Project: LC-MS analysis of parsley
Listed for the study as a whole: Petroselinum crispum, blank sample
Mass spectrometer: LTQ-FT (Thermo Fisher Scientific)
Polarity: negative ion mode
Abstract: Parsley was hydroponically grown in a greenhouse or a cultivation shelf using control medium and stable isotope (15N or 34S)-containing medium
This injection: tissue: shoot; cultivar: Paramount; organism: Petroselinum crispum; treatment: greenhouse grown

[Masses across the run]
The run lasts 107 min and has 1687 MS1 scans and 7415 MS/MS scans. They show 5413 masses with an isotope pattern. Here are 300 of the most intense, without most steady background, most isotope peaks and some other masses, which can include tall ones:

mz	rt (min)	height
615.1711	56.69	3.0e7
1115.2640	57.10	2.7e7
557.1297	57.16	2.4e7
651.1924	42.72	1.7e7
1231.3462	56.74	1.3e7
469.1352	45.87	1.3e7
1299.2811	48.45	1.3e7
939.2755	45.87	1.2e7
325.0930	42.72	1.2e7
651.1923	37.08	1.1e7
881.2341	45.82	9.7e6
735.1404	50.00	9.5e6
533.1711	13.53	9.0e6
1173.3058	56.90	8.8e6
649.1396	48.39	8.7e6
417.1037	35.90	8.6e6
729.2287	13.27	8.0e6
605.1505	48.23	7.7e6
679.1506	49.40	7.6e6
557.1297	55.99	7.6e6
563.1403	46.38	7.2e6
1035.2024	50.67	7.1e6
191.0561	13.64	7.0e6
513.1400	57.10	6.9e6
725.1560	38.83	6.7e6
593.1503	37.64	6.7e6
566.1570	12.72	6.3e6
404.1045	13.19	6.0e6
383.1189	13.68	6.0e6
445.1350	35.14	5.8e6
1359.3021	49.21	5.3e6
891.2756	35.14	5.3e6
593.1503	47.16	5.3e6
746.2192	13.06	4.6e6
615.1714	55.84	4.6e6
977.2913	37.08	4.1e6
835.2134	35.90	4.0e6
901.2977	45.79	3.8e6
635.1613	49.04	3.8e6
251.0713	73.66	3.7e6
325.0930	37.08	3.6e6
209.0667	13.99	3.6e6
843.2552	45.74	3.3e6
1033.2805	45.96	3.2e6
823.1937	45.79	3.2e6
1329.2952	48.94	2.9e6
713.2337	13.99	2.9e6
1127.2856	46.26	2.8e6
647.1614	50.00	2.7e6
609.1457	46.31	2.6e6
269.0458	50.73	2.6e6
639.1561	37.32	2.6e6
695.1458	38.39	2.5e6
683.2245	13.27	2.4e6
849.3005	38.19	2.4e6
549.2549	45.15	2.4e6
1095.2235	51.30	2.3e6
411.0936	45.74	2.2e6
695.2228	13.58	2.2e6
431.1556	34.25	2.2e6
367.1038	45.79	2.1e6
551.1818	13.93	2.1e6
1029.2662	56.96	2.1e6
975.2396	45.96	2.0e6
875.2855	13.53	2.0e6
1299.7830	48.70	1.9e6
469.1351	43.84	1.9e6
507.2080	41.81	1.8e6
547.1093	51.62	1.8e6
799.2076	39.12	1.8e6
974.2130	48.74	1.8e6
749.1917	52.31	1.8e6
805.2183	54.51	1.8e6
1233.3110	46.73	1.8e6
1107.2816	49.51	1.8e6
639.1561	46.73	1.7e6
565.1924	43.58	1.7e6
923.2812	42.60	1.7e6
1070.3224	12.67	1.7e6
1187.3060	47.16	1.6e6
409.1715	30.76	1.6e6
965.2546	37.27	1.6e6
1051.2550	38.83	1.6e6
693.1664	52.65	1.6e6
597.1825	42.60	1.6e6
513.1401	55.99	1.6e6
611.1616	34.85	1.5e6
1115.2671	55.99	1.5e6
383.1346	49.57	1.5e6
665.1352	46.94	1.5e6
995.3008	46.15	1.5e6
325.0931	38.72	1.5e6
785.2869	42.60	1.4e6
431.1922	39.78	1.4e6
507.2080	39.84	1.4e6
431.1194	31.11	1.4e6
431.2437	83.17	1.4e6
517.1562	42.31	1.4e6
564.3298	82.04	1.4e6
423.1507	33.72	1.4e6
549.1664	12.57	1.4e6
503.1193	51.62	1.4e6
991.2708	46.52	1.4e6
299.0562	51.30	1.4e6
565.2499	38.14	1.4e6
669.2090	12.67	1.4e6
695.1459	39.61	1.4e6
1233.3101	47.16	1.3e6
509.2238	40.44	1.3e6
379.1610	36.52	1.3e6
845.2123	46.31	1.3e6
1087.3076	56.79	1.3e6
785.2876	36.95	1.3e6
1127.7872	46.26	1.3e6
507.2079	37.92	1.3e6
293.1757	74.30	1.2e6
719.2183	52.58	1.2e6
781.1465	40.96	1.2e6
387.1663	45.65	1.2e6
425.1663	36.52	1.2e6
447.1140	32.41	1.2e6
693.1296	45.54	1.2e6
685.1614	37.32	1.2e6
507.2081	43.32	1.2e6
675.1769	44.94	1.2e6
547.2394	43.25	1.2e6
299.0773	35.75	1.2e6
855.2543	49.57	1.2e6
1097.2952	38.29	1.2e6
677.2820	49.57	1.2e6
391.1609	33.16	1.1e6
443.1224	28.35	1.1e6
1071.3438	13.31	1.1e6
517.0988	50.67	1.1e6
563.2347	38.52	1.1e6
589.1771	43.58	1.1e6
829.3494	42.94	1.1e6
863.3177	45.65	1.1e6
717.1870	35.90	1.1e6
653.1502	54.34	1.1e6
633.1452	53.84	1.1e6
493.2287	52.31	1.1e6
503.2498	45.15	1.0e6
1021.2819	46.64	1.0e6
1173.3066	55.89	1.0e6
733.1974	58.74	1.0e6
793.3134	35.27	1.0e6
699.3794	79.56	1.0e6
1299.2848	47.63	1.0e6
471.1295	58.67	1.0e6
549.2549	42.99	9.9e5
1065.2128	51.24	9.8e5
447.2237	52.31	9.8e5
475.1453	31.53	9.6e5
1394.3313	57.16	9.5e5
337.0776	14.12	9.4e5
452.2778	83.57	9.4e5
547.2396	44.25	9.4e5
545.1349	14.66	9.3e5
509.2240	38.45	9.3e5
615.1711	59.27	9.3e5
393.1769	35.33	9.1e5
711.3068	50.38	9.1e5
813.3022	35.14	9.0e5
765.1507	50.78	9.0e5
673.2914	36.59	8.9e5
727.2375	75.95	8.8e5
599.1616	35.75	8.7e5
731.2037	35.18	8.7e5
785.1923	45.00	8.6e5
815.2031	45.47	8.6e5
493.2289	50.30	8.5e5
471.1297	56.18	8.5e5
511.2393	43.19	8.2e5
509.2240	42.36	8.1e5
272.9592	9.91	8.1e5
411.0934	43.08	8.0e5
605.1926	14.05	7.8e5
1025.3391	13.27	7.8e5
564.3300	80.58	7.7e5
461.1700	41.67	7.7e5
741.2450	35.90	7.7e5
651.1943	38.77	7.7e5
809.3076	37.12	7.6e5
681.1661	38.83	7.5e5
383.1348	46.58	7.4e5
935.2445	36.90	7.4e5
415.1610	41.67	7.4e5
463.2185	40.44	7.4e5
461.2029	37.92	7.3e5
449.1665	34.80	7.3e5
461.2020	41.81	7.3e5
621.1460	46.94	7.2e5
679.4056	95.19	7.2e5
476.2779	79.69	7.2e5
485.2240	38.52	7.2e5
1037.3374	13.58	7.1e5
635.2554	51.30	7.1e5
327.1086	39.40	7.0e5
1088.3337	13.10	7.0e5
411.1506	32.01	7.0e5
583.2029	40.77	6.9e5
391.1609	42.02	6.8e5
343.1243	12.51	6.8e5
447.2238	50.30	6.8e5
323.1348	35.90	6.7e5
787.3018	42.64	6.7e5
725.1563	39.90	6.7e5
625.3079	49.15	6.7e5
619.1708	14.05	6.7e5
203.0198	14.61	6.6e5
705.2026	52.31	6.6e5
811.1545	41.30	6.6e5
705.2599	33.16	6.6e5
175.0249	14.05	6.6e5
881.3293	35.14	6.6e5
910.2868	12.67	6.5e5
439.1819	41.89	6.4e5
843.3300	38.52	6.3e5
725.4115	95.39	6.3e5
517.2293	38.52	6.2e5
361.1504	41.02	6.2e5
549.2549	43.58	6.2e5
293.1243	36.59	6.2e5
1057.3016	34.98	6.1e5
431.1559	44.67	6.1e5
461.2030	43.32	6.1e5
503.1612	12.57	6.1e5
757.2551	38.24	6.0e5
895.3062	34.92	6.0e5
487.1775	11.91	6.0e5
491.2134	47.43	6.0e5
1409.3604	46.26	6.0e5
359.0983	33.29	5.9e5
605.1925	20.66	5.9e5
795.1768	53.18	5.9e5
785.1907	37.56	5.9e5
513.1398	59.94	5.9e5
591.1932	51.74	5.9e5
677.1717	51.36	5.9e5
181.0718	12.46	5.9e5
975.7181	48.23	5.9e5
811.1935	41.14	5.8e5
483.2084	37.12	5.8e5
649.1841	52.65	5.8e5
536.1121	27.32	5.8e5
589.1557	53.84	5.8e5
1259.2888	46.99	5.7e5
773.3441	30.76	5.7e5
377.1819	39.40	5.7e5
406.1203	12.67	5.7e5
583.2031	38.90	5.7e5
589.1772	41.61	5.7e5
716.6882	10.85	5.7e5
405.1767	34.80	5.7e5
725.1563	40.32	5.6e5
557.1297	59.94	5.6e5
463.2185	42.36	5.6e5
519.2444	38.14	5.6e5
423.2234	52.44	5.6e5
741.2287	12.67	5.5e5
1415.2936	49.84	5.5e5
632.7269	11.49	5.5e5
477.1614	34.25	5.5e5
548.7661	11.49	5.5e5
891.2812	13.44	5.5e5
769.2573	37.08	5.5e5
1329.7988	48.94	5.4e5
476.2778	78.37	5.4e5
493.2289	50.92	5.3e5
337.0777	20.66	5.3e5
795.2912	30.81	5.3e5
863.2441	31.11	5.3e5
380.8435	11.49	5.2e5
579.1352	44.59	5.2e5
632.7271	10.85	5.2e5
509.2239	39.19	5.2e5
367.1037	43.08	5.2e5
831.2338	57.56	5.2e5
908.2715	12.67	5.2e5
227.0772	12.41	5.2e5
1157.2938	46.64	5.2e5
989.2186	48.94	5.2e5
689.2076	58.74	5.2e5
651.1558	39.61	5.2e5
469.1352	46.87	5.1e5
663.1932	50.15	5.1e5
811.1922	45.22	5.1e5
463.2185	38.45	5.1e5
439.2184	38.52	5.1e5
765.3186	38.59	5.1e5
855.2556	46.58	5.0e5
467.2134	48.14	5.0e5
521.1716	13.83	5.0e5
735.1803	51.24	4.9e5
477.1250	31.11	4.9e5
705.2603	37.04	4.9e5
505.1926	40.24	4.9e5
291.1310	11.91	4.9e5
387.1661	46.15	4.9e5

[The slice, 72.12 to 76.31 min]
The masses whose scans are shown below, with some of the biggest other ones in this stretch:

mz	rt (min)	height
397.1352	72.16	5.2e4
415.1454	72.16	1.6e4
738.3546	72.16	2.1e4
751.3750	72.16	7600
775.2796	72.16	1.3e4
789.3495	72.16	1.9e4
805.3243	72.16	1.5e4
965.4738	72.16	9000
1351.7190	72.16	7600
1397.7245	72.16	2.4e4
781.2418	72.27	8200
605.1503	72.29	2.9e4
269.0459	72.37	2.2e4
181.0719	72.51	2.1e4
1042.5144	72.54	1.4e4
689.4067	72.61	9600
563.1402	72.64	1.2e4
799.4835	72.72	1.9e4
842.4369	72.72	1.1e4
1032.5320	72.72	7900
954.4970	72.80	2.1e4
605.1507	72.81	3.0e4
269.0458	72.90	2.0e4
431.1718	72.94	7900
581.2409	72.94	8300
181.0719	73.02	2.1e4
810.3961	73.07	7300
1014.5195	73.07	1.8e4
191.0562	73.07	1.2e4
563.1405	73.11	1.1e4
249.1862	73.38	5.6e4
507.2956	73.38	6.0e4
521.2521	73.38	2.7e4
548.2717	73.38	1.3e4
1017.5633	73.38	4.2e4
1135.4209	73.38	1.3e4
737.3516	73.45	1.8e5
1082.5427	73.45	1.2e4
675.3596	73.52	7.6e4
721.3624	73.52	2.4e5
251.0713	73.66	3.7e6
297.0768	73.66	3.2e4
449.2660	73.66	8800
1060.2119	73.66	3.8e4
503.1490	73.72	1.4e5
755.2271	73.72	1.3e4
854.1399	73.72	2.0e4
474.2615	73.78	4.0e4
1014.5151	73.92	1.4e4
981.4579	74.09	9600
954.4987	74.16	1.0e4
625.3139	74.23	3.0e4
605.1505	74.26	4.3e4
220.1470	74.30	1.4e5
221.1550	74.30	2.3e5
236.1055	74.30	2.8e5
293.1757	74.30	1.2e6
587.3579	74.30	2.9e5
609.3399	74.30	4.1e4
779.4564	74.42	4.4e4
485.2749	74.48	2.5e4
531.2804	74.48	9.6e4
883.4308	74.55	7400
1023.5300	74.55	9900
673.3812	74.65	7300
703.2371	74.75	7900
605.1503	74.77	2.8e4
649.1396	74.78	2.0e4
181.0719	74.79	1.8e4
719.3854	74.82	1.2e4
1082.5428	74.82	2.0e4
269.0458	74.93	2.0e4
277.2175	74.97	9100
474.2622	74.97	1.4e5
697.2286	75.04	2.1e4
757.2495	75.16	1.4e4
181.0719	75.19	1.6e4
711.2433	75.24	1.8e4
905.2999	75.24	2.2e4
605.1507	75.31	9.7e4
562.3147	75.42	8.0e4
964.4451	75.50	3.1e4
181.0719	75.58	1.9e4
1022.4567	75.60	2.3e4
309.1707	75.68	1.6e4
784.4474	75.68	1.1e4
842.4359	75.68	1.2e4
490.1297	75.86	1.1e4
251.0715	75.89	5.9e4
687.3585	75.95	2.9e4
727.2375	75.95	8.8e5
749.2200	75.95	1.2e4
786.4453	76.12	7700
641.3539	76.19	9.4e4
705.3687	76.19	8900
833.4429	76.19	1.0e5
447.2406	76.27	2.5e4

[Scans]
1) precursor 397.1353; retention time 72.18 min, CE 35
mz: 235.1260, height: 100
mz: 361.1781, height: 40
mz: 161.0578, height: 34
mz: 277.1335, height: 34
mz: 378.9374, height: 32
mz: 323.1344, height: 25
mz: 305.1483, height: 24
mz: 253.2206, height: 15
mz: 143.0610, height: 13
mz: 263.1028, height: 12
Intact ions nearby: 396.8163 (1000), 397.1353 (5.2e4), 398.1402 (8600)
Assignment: Best ion formula, uncertain: C15H25O12-. A better scan would help confirm this. Some main peaks are unassigned, so the spectrum may be mixed.

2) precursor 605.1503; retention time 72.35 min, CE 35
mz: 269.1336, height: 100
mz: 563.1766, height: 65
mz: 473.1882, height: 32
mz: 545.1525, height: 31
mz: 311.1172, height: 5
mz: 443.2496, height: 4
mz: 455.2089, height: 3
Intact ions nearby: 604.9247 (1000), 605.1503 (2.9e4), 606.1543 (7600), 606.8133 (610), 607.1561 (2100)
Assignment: Best ion formula, uncertain: C28H29O15-. A better scan would help confirm this.

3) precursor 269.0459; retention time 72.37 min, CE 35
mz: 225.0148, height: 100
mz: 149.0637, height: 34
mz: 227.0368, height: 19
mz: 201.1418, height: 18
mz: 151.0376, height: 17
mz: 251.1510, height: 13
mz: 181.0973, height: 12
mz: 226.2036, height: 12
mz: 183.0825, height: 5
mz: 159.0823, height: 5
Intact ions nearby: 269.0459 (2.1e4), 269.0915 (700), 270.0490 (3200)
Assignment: Best ion formula, uncertain: C15H9O5-. May be an in-source fragment. Some main peaks are unassigned, so the spectrum may be mixed.

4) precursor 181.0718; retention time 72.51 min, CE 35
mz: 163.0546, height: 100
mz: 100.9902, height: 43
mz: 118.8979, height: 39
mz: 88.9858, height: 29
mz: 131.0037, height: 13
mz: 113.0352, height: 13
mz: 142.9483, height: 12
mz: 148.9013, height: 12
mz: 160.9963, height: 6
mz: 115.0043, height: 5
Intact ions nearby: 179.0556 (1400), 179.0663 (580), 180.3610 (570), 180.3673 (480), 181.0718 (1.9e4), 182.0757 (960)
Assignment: Best ion formula, uncertain: C6H13O6-. Some main peaks are unassigned, so the spectrum may be mixed.

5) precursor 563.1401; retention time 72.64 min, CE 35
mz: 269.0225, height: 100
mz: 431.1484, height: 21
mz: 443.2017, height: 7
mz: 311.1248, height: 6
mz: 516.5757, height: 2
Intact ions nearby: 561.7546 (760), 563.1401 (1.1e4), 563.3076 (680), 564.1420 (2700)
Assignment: Best ion formula, uncertain: C26H27O14-. A better scan would help confirm this.

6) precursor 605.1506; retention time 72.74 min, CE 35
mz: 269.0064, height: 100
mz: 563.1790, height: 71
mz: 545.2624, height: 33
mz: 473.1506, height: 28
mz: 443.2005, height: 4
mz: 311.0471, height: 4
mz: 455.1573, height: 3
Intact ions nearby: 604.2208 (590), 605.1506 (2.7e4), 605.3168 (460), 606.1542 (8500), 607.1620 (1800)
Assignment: Best ion formula, uncertain: C28H29O15-. A better scan would help confirm this. Some main peaks are unassigned, so the spectrum may be mixed.

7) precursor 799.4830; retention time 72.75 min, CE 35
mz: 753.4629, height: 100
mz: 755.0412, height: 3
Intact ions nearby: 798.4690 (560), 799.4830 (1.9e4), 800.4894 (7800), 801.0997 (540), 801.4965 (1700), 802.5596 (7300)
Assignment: Best ion formula, uncertain: C42H71O14-. A better scan would help confirm this. Some main peaks are unassigned, so the spectrum may be mixed.

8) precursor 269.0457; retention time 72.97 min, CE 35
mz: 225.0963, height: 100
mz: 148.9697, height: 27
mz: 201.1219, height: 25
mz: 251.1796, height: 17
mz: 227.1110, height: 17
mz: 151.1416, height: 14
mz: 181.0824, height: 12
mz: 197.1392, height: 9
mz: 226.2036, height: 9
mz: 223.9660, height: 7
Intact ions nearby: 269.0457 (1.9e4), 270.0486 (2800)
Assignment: Best ion formula, uncertain: C15H9O5-. Some main peaks are unassigned, so the spectrum may be mixed.

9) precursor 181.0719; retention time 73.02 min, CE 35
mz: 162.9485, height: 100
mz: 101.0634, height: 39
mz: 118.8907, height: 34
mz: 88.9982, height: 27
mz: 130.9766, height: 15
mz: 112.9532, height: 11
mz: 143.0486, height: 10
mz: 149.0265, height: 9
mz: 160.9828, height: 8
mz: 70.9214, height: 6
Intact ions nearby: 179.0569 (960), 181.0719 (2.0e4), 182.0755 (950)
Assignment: Best ion formula, uncertain: C6H13O6-. Some main peaks are unassigned, so the spectrum may be mixed.

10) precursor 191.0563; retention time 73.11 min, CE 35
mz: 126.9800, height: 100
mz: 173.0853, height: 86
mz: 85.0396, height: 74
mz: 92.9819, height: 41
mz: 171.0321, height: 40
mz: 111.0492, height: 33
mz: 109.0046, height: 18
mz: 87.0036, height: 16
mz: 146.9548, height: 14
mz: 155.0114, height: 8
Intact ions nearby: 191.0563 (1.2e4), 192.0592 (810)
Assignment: Best ion formula, uncertain: C7H11O6-. Some main peaks are unassigned, so the spectrum may be mixed.

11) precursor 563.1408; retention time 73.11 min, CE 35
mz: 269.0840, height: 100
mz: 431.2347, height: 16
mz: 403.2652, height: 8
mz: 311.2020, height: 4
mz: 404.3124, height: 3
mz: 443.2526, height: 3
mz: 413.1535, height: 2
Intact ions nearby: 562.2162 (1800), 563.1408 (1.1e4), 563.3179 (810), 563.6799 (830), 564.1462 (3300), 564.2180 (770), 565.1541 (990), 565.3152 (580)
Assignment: Best ion formula, uncertain: C26H27O14-. A better scan would help confirm this.

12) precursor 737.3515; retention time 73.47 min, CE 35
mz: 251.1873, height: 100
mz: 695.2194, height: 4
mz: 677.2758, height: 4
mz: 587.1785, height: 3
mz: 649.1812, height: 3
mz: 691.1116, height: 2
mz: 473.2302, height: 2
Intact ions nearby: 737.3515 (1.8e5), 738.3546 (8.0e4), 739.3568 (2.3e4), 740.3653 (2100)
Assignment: Formula candidates: C36H53N2O14- 0.13. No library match.

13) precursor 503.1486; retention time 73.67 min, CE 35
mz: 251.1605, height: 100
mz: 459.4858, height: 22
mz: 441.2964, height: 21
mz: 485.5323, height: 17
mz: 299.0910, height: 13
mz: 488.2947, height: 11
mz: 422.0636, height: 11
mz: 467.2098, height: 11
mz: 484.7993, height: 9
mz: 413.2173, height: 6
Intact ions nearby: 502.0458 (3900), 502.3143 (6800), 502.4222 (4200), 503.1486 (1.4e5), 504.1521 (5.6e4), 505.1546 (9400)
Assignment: Formula candidates: C24H27N2O8S- 0.11. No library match.

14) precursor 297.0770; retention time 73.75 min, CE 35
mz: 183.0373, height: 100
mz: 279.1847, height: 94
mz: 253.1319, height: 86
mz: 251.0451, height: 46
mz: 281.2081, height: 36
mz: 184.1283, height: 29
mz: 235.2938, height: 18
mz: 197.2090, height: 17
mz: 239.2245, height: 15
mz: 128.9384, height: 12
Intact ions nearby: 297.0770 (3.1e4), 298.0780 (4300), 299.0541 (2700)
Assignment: Best ion formula, uncertain: C17H13O5-. A better scan would help confirm this. Some main peaks are unassigned, so the spectrum may be mixed.

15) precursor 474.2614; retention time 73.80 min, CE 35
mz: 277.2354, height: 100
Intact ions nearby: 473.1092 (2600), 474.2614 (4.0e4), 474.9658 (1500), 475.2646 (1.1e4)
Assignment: Best ion formula, uncertain: C23H41NO7P-. A better scan would help confirm this.

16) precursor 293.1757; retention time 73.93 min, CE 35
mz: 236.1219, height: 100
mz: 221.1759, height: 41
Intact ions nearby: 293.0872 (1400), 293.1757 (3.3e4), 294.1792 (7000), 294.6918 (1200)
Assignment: The ion is C17H25O4-.

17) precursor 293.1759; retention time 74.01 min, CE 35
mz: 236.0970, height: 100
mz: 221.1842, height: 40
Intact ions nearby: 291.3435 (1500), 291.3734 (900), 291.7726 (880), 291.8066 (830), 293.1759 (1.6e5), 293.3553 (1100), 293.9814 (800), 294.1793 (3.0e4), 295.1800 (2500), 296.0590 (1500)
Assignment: Best ion formula, uncertain: C17H25O4-. Some main peaks are unassigned, so the spectrum may be mixed.

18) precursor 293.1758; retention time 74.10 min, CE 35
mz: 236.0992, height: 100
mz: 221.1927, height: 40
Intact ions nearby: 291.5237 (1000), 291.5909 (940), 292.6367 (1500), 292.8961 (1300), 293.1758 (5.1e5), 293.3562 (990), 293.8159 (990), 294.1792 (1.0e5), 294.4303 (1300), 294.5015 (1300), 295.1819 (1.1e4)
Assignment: The ion is C17H25O4-. Some main peaks are unassigned, so the spectrum may be mixed.

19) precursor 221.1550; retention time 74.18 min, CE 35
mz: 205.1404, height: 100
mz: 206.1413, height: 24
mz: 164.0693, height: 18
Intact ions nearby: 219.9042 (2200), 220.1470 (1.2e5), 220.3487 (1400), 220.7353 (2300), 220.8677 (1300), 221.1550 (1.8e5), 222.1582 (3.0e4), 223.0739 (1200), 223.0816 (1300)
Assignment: Best ion formula, uncertain: C14H21O2-. A better scan would help confirm this. Some main peaks are unassigned, so the spectrum may be mixed.

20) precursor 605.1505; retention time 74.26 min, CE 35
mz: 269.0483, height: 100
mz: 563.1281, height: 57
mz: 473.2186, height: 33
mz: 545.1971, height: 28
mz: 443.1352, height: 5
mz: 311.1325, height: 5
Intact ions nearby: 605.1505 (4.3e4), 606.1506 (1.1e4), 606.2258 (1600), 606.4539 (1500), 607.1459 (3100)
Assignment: C28H29O15-; most likely C28H30O15 as [M-H]-. No structure assigned. Some main peaks are unassigned, so the spectrum may be mixed.

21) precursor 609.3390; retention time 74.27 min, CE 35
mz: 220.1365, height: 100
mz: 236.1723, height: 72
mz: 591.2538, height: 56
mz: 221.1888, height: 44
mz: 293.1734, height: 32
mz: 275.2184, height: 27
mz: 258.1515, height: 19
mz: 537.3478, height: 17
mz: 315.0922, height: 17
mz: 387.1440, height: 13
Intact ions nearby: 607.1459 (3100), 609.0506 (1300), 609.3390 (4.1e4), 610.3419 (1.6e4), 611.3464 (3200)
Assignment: Best ion formula, uncertain: C34H50NaO8-. Another ion of the same compound would help confirm this. Some main peaks are unassigned, so the spectrum may be mixed.

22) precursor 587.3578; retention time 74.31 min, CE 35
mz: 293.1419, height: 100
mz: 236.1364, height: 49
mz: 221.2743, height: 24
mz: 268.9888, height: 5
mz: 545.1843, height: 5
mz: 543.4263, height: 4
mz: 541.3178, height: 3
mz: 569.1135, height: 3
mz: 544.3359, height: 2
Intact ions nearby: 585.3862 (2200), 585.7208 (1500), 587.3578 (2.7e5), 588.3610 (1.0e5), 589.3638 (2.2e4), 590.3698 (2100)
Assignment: Best ion formula, uncertain: C34H51O8-. A better scan would help confirm this.

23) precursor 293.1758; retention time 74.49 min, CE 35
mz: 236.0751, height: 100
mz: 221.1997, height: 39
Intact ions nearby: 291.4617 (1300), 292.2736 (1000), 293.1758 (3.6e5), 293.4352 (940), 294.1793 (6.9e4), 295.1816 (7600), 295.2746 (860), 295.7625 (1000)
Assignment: Best ion formula, uncertain: C17H25O4-. Some main peaks are unassigned, so the spectrum may be mixed.

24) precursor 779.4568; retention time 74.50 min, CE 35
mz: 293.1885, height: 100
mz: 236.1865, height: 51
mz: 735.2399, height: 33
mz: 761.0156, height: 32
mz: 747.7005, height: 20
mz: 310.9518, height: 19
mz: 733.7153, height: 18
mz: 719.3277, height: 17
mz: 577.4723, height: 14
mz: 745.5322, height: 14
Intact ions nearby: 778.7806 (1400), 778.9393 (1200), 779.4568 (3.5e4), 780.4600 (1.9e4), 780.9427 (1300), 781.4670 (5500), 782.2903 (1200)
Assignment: Best ion formula, uncertain: C42H67O13-. A better scan would help confirm this. Some main peaks are unassigned, so the spectrum may be mixed.

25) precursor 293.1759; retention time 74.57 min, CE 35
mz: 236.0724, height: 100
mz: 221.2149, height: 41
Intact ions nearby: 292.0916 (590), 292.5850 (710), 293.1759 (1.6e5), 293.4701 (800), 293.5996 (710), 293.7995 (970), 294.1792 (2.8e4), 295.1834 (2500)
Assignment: Best ion formula, uncertain: C17H25O4-. A better scan would help confirm this. Some main peaks are unassigned, so the spectrum may be mixed.

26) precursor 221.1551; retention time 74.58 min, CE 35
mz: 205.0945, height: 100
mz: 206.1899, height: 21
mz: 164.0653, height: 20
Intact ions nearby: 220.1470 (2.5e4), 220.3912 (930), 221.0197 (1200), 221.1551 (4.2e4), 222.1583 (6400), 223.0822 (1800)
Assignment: Best ion formula, uncertain: C14H21O2-. A better scan would help confirm this. Some main peaks are unassigned, so the spectrum may be mixed.

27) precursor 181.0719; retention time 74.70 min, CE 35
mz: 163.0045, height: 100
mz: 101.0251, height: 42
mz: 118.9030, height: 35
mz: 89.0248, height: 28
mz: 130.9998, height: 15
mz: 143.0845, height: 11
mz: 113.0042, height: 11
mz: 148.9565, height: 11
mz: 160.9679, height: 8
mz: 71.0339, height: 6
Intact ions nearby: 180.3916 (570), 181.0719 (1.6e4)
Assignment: Best ion formula, uncertain: C6H13O6-. Some main peaks are unassigned, so the spectrum may be mixed.

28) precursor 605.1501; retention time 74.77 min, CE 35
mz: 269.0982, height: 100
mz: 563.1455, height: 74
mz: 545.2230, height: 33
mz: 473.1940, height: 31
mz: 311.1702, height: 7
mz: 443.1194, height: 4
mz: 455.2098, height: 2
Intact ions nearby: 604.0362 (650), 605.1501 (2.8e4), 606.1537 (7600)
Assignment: Best ion formula, uncertain: C28H29O15-.

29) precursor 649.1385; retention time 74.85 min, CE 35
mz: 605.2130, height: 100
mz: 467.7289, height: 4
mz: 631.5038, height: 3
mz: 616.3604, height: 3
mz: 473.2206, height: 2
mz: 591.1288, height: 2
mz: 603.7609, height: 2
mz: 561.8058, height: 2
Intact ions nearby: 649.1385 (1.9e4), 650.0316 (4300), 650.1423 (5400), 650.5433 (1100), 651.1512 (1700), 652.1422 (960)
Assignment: Best ion formula, uncertain: C29H29O17-. A better scan would help confirm this. Some main peaks are unassigned, so the spectrum may be mixed.

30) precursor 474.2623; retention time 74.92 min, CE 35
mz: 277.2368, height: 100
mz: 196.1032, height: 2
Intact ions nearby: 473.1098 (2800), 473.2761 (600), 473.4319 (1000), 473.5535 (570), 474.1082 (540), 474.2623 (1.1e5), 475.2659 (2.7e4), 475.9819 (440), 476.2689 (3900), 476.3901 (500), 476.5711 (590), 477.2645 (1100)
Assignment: Best ion formula, uncertain: C23H41NO7P-. A better scan would help confirm this.

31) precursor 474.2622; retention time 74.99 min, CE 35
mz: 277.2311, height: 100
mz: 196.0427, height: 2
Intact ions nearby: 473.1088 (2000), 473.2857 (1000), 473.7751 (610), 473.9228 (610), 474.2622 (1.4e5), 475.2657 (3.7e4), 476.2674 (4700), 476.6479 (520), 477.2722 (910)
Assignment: Tentatively the lipid LPE 18:3 (C23H42NO7P, [M-H]-). A better scan would help confirm this. (p = 0.66)

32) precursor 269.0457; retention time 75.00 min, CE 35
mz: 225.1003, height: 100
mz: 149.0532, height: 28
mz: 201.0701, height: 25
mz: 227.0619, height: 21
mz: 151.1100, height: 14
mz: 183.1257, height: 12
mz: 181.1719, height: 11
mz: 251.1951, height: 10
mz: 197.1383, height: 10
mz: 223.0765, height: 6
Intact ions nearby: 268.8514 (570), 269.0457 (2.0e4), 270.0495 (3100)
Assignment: Best ion formula, uncertain: C15H9O5-. Some main peaks are unassigned, so the spectrum may be mixed.

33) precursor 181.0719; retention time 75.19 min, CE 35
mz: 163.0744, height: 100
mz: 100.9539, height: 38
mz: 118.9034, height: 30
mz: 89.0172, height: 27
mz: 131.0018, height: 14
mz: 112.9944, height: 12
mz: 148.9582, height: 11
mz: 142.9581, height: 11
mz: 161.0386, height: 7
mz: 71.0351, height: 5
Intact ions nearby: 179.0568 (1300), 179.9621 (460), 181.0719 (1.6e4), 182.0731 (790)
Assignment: Best ion formula, uncertain: C6H13O6-. Some main peaks are unassigned, so the spectrum may be mixed.

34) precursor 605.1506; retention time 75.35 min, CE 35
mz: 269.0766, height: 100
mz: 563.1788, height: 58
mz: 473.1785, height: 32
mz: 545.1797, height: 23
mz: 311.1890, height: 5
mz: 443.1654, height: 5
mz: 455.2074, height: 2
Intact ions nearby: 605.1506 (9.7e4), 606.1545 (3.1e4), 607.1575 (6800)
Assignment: Best ion formula, uncertain: C28H29O15-. A better scan would help confirm this. Some main peaks are unassigned, so the spectrum may be mixed.

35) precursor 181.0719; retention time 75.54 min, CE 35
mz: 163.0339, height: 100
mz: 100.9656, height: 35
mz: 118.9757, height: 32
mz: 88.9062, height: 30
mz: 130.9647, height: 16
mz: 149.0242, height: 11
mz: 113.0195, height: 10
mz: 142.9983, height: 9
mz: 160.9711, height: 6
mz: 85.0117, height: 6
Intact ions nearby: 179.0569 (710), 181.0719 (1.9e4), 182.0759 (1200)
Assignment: Best ion formula, uncertain: C6H13O6-. Some main peaks are unassigned, so the spectrum may be mixed.

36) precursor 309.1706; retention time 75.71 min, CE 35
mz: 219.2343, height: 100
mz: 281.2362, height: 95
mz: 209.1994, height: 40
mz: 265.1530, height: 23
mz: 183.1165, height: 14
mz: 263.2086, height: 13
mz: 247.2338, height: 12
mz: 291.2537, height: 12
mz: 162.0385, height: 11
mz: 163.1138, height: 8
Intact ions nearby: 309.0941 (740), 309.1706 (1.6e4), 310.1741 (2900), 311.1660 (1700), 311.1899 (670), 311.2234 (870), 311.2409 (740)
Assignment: Best ion formula, uncertain: C17H25O5-. A better scan would help confirm this. Some main peaks are unassigned, so the spectrum may be mixed.

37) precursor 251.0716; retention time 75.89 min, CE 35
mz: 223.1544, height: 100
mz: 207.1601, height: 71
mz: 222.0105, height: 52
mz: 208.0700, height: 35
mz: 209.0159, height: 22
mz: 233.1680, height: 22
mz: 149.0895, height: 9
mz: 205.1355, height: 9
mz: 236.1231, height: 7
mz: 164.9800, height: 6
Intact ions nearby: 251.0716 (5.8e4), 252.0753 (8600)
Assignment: The ion is C16H11O3-. A better scan would help confirm this.

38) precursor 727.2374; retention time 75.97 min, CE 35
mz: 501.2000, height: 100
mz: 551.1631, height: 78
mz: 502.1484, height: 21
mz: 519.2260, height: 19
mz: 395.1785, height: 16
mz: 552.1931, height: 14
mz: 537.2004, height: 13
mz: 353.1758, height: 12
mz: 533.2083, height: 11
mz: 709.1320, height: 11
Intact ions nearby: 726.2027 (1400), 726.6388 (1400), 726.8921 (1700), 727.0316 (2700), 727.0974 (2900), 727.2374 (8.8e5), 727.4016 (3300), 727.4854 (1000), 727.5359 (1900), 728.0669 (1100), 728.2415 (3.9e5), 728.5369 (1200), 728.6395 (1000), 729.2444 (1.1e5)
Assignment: Formula candidates: C27H43N4O17S- 0.09. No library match.

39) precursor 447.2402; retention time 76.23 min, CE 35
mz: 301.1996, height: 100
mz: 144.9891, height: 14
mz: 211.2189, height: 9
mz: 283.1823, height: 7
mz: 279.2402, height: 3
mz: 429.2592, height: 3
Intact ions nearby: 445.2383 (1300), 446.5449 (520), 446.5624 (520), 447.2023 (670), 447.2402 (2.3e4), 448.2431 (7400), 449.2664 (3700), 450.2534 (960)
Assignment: Best ion formula, uncertain: C25H35O7-. A better scan would help confirm this.

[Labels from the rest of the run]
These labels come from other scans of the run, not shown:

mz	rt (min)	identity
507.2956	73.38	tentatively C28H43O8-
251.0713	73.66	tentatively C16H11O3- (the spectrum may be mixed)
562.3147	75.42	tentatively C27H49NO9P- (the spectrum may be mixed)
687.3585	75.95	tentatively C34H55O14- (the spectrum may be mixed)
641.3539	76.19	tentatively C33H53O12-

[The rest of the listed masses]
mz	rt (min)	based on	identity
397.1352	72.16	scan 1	tentatively C15H25O12- (the spectrum may be mixed)
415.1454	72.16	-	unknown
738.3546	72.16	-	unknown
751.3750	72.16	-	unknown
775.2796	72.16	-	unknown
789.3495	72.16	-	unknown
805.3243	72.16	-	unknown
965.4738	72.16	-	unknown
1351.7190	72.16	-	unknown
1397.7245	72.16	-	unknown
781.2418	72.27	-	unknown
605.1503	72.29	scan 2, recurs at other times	tentatively C28H29O15- (perhaps background, or a peak's tail)
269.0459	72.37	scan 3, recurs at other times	tentatively C15H9O5- (the spectrum may be mixed) (perhaps background, or a peak's tail)
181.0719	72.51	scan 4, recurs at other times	tentatively C6H13O6- (the spectrum may be mixed) (perhaps background, or a peak's tail)
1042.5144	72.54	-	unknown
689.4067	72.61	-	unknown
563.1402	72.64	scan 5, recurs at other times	tentatively C26H27O14- (perhaps background, or a peak's tail)
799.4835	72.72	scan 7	tentatively C42H71O14- (the spectrum may be mixed)
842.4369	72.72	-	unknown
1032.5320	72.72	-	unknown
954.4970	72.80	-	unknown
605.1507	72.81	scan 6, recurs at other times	tentatively C28H29O15- (the spectrum may be mixed) (perhaps background, or a peak's tail)
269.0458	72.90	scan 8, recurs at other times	tentatively C15H9O5- (the spectrum may be mixed) (perhaps background, or a peak's tail)
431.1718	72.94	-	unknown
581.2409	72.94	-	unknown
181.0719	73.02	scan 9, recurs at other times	tentatively C6H13O6- (the spectrum may be mixed) (perhaps background, or a peak's tail)
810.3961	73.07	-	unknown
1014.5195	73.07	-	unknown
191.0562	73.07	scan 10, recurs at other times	tentatively C7H11O6- (the spectrum may be mixed) (perhaps background, or a peak's tail)
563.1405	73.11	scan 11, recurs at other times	tentatively C26H27O14- (perhaps background, or a peak's tail)
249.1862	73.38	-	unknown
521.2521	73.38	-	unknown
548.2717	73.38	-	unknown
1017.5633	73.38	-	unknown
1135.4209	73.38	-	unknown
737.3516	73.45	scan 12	unknown
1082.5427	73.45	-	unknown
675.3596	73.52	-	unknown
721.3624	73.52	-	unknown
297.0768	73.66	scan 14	tentatively C17H13O5- (the spectrum may be mixed)
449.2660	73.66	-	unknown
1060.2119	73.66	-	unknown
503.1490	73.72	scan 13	unknown
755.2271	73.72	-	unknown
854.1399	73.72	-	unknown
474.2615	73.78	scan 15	tentatively C23H41NO7P-
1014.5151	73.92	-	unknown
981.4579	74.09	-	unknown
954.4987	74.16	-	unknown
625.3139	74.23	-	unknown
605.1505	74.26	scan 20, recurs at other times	probably C28H30O15 [M-H]- (the spectrum may be mixed) (perhaps background, or a peak's tail)
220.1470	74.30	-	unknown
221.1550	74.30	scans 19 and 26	tentatively C14H21O2- (the spectrum may be mixed)
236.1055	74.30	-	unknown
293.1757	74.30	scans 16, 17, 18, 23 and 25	probably C17H25O4-
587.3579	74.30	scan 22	tentatively C34H51O8-
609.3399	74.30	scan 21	tentatively C34H50NaO8- (the spectrum may be mixed)
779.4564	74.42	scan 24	tentatively C42H67O13- (the spectrum may be mixed)
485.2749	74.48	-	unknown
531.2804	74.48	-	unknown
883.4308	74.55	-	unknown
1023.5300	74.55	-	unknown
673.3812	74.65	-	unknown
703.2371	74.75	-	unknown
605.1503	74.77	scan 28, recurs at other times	tentatively C28H29O15- (perhaps background, or a peak's tail)
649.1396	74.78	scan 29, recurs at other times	tentatively C29H29O17- (the spectrum may be mixed) (perhaps background, or a peak's tail)
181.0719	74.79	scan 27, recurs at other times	tentatively C6H13O6- (the spectrum may be mixed) (perhaps background, or a peak's tail)
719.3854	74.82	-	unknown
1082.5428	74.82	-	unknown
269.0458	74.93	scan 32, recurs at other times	tentatively C15H9O5- (the spectrum may be mixed) (perhaps background, or a peak's tail)
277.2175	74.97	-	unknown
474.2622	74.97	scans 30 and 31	tentatively LPE 18:3, C23H42NO7P [M-H]-
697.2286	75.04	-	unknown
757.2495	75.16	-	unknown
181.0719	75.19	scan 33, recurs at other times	tentatively C6H13O6- (the spectrum may be mixed) (perhaps background, or a peak's tail)
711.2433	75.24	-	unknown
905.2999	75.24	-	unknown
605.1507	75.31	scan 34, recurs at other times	tentatively C28H29O15- (the spectrum may be mixed) (perhaps background, or a peak's tail)
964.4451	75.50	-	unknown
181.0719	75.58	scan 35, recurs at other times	tentatively C6H13O6- (the spectrum may be mixed) (perhaps background, or a peak's tail)
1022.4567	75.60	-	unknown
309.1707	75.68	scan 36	tentatively C17H25O5- (the spectrum may be mixed)
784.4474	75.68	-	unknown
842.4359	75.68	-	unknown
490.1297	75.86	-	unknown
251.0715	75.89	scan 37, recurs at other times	probably C16H11O3- (perhaps background, or a peak's tail)
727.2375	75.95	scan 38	unknown
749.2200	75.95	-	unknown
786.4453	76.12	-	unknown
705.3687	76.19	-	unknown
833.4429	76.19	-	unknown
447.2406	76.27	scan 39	tentatively C25H35O7-